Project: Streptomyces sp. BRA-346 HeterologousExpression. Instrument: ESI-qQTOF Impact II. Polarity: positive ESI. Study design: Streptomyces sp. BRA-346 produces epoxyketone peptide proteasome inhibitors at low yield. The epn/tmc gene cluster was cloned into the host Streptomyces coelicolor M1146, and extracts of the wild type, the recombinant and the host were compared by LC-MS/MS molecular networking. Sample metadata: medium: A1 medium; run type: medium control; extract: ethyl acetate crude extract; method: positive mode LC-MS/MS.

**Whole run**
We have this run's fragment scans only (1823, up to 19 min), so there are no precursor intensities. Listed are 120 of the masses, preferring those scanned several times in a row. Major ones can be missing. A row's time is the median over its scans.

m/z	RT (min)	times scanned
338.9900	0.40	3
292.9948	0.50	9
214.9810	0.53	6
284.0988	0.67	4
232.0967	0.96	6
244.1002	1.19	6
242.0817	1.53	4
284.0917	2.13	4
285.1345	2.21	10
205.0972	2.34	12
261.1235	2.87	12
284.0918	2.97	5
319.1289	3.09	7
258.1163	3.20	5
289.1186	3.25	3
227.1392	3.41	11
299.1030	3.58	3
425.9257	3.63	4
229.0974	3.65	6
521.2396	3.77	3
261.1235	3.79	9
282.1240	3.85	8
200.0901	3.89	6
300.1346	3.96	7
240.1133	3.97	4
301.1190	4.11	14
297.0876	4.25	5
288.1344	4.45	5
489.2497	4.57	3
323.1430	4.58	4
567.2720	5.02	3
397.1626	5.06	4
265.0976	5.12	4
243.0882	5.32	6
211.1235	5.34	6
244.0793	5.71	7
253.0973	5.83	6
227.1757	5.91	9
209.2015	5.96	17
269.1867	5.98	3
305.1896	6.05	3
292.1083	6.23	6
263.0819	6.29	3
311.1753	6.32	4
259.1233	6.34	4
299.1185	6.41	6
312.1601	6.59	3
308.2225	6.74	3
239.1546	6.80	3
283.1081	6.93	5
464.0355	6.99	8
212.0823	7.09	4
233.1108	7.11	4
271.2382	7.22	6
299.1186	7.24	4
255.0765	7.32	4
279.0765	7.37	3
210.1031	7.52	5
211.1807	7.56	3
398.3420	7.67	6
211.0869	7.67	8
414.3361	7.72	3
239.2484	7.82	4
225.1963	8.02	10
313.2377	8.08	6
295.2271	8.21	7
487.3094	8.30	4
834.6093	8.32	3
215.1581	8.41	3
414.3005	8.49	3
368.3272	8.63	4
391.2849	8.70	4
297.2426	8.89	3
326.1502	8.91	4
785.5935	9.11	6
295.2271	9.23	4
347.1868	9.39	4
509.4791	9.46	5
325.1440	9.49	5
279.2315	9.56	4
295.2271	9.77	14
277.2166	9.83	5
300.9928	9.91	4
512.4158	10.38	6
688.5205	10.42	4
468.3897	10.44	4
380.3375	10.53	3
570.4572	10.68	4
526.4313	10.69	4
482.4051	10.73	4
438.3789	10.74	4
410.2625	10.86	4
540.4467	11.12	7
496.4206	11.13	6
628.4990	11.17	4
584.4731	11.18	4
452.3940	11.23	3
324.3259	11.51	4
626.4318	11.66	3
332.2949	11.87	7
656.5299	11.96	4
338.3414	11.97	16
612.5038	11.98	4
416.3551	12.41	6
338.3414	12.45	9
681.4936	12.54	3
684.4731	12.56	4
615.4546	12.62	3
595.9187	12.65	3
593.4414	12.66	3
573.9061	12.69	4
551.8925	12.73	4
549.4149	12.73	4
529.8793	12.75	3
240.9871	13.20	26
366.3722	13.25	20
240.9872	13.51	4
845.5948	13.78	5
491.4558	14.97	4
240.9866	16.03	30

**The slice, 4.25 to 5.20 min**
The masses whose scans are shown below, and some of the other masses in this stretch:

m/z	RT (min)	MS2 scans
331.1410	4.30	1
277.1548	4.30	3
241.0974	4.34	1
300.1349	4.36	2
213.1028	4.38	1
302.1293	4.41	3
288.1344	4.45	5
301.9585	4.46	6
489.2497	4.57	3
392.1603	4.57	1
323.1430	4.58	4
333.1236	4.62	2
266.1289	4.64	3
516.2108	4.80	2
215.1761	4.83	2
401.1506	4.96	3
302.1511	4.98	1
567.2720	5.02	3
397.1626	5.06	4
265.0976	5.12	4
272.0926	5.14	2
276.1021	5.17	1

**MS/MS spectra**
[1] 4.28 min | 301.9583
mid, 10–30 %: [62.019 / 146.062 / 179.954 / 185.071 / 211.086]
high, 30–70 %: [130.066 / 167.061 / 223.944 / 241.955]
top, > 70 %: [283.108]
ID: Reads as inorganic or metal-containing ion. A better scan would help confirm this.

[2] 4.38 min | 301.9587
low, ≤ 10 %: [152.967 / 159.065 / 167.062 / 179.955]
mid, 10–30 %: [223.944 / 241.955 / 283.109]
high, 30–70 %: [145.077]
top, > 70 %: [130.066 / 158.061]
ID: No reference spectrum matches. No formula scored well.

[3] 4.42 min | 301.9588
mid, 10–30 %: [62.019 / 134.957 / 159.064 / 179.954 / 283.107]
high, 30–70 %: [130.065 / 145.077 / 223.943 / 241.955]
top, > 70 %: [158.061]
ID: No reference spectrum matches. No formula scored well.

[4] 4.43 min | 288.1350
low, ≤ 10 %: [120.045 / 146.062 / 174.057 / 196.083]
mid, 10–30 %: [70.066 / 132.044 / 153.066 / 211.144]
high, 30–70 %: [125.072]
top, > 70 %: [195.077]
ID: Ion formula C15H18N3O3+; adduct and structure open.
Peak assignments: 195.077 C9H11N2O3+ (loss of C6H7N); 174.057 C10H8NO2+ (loss of C5H10N2O); 153.066 C7H9N2O2+ (loss of C8H9NO); 125.072 C6H9N2O+ (loss of C9H9NO2); 120.045 C7H6NO+ (loss of C8H12N2O2); 70.066 C4H8N+

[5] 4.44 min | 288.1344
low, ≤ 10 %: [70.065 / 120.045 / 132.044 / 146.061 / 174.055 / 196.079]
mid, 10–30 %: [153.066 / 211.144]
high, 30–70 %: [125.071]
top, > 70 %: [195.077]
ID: Ion formula C15H18N3O3+; adduct and structure open.
Peak assignments: 195.077 C9H11N2O3+ (loss of C6H7N); 174.055 C10H8NO2+ (loss of C5H10N2O); 153.066 C7H9N2O2+ (loss of C8H9NO); 146.061 C9H8NO+ (loss of C6H10N2O2); 132.044 C8H6NO+ (loss of C7H12N2O2); 125.071 C6H9N2O+ (loss of C9H9NO2); 120.045 C7H6NO+ (loss of C8H12N2O2); 70.065 C4H8N+

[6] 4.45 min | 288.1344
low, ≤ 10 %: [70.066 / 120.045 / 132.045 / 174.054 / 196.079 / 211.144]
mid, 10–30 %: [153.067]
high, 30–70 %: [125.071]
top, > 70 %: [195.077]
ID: Ion formula C15H18N3O3+; adduct and structure open.
Peak assignments: 195.077 C9H11N2O3+ (loss of C6H7N); 153.067 C7H9N2O2+ (loss of C8H9NO); 132.045 C8H6NO+ (loss of C7H12N2O2); 125.071 C6H9N2O+ (loss of C9H9NO2); 120.045 C7H6NO+ (loss of C8H12N2O2); 70.066 C4H8N+

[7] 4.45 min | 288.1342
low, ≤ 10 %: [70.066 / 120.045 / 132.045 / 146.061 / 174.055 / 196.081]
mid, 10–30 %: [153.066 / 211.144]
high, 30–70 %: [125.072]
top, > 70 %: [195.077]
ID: Ion formula C15H18N3O3+; adduct and structure open.
Peak assignments: 195.077 C9H11N2O3+ (loss of C6H7N); 153.066 C7H9N2O2+ (loss of C8H9NO); 146.061 C9H8NO+ (loss of C6H10N2O2); 132.045 C8H6NO+ (loss of C7H12N2O2); 125.072 C6H9N2O+ (loss of C9H9NO2); 120.045 C7H6NO+ (loss of C8H12N2O2); 70.066 C4H8N+

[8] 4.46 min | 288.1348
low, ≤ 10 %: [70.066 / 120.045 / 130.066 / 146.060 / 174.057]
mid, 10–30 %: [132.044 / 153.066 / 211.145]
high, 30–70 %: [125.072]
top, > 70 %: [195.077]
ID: Ion formula C15H18N3O3+; adduct and structure open.
Peak assignments: 195.077 C9H11N2O3+ (loss of C6H7N); 153.066 C7H9N2O2+ (loss of C8H9NO); 146.060 C9H8NO+ (loss of C6H10N2O2); 132.044 C8H6NO+ (loss of C7H12N2O2); 130.066 C9H8N+ (loss of C6H10N2O3); 125.072 C6H9N2O+ (loss of C9H9NO2); 120.045 C7H6NO+ (loss of C8H12N2O2); 70.066 C4H8N+

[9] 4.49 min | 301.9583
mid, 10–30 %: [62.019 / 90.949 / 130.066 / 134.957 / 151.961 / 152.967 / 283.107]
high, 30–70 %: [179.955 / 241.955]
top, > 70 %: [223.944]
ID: Reads as inorganic or metal-containing ion.

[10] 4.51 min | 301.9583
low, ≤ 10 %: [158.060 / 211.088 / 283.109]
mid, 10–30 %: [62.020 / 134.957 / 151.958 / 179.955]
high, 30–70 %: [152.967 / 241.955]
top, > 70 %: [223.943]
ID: Reads as inorganic or metal-containing ion.

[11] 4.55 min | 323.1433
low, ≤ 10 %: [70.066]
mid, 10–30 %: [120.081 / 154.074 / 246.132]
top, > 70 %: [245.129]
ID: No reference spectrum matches. Tentative formulas, best first: C16H23N2O3S+ 0.28. Small ions: 120.081 C8H10N+, 70.066 C4H8N+.

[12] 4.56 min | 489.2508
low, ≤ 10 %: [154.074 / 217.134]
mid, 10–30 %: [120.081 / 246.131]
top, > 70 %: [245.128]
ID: Ion formula C28H33N4O4+; adduct and structure open.

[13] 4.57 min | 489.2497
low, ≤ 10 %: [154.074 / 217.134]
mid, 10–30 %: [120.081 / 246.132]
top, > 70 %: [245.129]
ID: Ion formula C28H33N4O4+; adduct and structure open. Likely class: Carboxylic acids and derivatives.
Peak assignments: 245.129 C14H17N2O2+; 217.134 C13H17N2O+; 120.081 C8H10N+

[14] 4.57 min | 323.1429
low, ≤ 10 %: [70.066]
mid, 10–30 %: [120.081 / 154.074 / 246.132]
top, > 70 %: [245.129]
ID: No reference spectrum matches. Tentative formulas, best first: C16H23N2O3S+ 0.89. If right, neutral C16H22N2O3S, [M+H]+. If C16H23N2O3S+: assigned ions: 245.129 C14H17N2O2+, 120.081 C8H10N+, 70.066 C4H8N+.

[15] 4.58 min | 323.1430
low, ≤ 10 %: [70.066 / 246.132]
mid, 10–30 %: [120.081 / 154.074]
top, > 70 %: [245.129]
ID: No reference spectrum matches. Tentative formulas, best first: C16H23N2O3S+ 0.75. If right, neutral C16H22N2O3S, [M+H]+. If C16H23N2O3S+: fragment formulas: 245.129 C14H17N2O2+, 120.081 C8H10N+, 70.066 C4H8N+.

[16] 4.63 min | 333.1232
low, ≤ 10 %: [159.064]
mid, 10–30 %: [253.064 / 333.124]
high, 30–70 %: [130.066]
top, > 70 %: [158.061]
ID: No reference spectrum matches. Tentative formulas, best first: C12H21N4O5S+ 0.13. Small ions: 130.066 C9H8N+.

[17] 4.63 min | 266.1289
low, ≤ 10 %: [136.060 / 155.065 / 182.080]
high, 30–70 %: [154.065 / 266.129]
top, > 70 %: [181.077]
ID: Ion formula C16H16N3O+; adduct and structure open.
Peak assignments: 266.129 C16H16N3O+ (precursor); 181.077 C12H9N2+ (loss of C4H7NO); 154.065 C11H8N+ (loss of C5H8N2O)

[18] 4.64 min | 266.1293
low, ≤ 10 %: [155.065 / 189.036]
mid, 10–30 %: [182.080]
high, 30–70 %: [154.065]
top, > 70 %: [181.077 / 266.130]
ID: Likely formula C16H15N3O ([M+H]+, ion C16H16N3O+).
Peak assignments: 266.130 C16H16N3O+ (precursor); 181.077 C12H9N2+ (loss of C4H7NO); 154.065 C11H8N+ (loss of C5H8N2O)

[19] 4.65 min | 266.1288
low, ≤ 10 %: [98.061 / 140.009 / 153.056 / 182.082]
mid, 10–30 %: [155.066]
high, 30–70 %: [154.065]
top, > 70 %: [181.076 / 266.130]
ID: Likely formula C16H15N3O ([M+H]+, ion C16H16N3O+).
Peak assignments: 266.130 C16H16N3O+ (precursor); 181.076 C12H9N2+ (loss of C4H7NO); 154.065 C11H8N+ (loss of C5H8N2O); 98.061 C5H8NO+ (loss of C11H8N2)

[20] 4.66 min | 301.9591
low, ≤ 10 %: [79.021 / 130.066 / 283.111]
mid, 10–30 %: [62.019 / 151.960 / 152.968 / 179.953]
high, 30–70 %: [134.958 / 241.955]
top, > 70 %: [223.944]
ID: Reads as inorganic or metal-containing ion.

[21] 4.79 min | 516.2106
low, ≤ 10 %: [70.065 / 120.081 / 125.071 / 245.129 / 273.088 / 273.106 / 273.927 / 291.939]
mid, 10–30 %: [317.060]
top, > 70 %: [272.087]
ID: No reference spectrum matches. No formula scored well. Small ions: 120.081 C8H10N+, 70.065 C4H8N+.

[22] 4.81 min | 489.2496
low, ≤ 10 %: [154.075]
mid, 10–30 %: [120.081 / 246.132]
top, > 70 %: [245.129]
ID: Ion formula C28H33N4O4+; adduct and structure open. Likely class: Carboxylic acids and derivatives.
Peak assignments: 245.129 C14H17N2O2+; 120.081 C8H10N+

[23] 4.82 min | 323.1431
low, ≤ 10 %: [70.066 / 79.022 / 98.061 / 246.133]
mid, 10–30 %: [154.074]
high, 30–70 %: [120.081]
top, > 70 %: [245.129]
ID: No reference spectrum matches. Tentative formulas, best first: C16H23N2O3S+ 0.65. If right, neutral C16H22N2O3S, [M+H]+. If C16H23N2O3S+: assigned ions: 245.129 C14H17N2O2+, 120.081 C8H10N+, 98.061 C5H8NO+, 79.022 C2H7OS+, 70.066 C4H8N+.

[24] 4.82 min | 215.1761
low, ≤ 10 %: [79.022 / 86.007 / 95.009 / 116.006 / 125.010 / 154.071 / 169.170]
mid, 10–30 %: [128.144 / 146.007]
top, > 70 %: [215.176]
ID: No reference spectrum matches. No formula scored well. Small ions: 128.144 C8H18N+.

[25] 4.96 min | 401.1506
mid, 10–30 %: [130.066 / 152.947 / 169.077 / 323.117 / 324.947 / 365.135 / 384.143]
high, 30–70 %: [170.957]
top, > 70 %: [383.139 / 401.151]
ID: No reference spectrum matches. No formula scored well. Small ions: 169.077 C11H9N2+, 130.066 C9H8N+.

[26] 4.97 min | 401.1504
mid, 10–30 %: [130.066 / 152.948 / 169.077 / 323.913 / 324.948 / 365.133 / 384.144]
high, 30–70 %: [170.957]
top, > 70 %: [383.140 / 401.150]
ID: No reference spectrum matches. No formula scored well. Losses from the precursor: H2O to 383.140. Small ions: 169.077 C11H9N2+, 130.066 C9H8N+.

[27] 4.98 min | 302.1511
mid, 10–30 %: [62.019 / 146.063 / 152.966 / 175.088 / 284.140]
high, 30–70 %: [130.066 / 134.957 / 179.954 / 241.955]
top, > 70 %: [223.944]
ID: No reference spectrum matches. No formula scored well. Small ions: 130.066 C9H8N+.

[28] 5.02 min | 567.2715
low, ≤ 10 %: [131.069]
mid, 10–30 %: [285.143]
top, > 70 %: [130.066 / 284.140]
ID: Ion formula C32H35N6O4+; adduct and structure open.
Peak assignments: 284.140 C16H18N3O2+; 130.066 C9H8N+

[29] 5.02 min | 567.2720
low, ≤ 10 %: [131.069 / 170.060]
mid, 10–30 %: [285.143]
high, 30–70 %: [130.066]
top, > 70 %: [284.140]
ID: Ion formula C32H35N6O4+; adduct and structure open. Likely class: Carboxylic acids and derivatives.
Peak assignments: 284.140 C16H18N3O2+; 170.060 C11H8NO+; 130.066 C9H8N+

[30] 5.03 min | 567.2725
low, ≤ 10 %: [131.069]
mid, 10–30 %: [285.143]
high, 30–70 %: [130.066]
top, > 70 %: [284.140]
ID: Ion formula C32H35N6O4+; adduct and structure open. Likely class: Carboxylic acids and derivatives.
Peak assignments: 284.140 C16H18N3O2+; 130.066 C9H8N+

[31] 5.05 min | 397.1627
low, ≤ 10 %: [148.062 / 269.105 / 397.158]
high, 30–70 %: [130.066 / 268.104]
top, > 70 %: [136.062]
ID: Likely formula C19H20N6O4 ([M+H]+, ion C19H21N6O4+).
Peak assignments: 268.104 C10H14N5O4+ (loss of C9H7N); 130.066 C9H8N+
Ranked candidates for C19H20N6O4 [M+H]+: OCC1OC(n2cnc3c(NCc4c[nH]c5ccccc45)ncnc32)C(O)C1O (in silico), p=22%; none of these, p=78%

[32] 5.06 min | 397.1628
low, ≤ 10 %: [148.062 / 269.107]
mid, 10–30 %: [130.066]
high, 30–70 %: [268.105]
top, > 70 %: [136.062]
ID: Likely formula C19H20N6O4 ([M+H]+, ion C19H21N6O4+). Likely class: Purine nucleosides.
Peak assignments: 268.105 C10H14N5O4+ (loss of C9H7N); 136.062 C5H6N5+; 130.066 C9H8N+
Ranked candidates for C19H20N6O4 [M+H]+: OCC1OC(n2cnc3c(NCc4c[nH]c5ccccc45)ncnc32)C(O)C1O (in silico), p=22%; none of these, p=78%

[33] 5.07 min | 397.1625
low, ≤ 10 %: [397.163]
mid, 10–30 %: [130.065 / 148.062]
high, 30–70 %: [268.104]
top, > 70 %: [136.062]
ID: Likely formula C19H20N6O4 ([M+H]+, ion C19H21N6O4+).
Peak assignments: 397.163 C19H21N6O4+ (precursor); 268.104 C10H14N5O4+ (loss of C9H7N); 148.062 C6H6N5+; 130.065 C9H8N+
Ranked candidates for C19H20N6O4 [M+H]+: OCC1OC(n2cnc3c(NCc4c[nH]c5ccccc45)ncnc32)C(O)C1O (in silico), p=22%; none of these, p=78%

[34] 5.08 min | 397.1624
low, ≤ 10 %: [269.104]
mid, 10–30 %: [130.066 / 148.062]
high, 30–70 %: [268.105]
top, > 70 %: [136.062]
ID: Likely formula C19H20N6O4 ([M+H]+, ion C19H21N6O4+). Likely class: Purine nucleosides.
Peak assignments: 269.104 C14H13N4O2+ (loss of C5H8N2O2); 268.105 C10H14N5O4+ (loss of C9H7N); 148.062 C6H6N5+; 136.062 C5H6N5+; 130.066 C9H8N+
Ranked candidates for C19H20N6O4 [M+H]+: OCC1OC(n2cnc3c(NCc4c[nH]c5ccccc45)ncnc32)C(O)C1O (in silico), p=22%; none of these, p=78%

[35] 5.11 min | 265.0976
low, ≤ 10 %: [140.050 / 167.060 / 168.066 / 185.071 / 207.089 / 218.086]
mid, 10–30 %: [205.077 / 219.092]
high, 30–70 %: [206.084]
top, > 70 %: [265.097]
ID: Likely Perlolyrine, OCc1ccc(-c2nccc3c2[nH]c2ccccc23)o1 (C16H12N2O2, [M+H]+).
Peak assignments: 265.097 C16H13N2O2+ (precursor); 219.092 C15H11N2+ (loss of CH2O2); 206.084 C14H10N2+•; 205.077 C14H9N2+ (loss of C2H4O2); 185.071 C11H9N2O+ (loss of C5H4O); 140.050 C10H6N+ (loss of C6H7NO2)
Ranked candidates for C16H12N2O2 [M+H]+: Perlolyrine, OCc1ccc(-c2nccc3c2[nH]c2ccccc23)o1, p=77%; [2-(9H-pyrido[3,4-b]indol-1-yl)furan-3-yl]methanol, OCc1ccoc1-c1nccc2c1[nH]c1ccccc12, p=3%; none of these, p=20%

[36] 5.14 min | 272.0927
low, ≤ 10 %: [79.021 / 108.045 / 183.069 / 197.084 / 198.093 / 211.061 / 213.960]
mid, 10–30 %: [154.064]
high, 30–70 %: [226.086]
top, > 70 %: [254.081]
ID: Likely formula C15H13NO4 ([M+H]+, ion C15H14NO4+).
Peak assignments: 254.081 C15H12NO3+ (loss of H2O); 198.093 C13H12NO+ (loss of C2H2O3); 108.045 C6H6NO+ (loss of C9H8O3)

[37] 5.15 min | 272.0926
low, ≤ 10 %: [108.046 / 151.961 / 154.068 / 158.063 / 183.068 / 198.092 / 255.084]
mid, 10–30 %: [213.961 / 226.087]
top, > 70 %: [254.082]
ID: Likely formula C15H13NO4 ([M+H]+, ion C15H14NO4+).
Peak assignments: 254.082 C15H12NO3+ (loss of H2O); 226.087 C14H12NO2+ (loss of CH2O2); 198.092 C13H12NO+ (loss of C2H2O3); 108.046 C6H6NO+ (loss of C9H8O3)

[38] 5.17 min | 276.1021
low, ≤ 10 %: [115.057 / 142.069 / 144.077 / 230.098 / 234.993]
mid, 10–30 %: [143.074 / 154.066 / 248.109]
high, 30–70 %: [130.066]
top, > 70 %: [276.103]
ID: Ion formula C18H14NO2+; adduct and structure open.
Peak assignments: 276.103 C18H14NO2+ (precursor); 248.109 C17H14NO+ (loss of CO); 230.098 C17H12N+ (loss of CH2O2); 154.066 C11H8N+ (loss of C7H6O2); 143.074 C10H9N+•; 130.066 C9H8N+ (loss of C9H6O2)

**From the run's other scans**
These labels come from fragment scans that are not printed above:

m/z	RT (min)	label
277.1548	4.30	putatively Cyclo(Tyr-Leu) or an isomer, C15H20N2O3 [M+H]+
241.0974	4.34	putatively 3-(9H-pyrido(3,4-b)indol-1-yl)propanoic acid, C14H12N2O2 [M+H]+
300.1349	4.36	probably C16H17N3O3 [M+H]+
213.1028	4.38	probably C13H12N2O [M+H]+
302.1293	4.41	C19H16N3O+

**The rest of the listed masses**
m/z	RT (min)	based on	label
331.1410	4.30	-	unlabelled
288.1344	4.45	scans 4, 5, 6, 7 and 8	C15H18N3O3+
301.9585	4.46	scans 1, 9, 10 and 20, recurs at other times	probably an inorganic or metal-containing ion (perhaps background, or a peak's tail)
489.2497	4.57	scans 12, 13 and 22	probably C28H33N4O4+
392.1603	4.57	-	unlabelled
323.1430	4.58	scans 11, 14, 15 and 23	unlabelled
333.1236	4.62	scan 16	unlabelled
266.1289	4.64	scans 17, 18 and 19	probably C16H15N3O [M+H]+
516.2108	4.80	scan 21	unlabelled
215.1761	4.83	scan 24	unlabelled
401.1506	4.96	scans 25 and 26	unlabelled
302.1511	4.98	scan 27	unlabelled
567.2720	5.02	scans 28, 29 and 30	C32H35N6O4+
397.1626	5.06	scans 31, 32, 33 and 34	probably C19H20N6O4 [M+H]+
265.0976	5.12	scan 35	likely Perlolyrine, C16H12N2O2 [M+H]+
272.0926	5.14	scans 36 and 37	probably C15H13NO4 [M+H]+
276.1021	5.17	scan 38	C18H14NO2+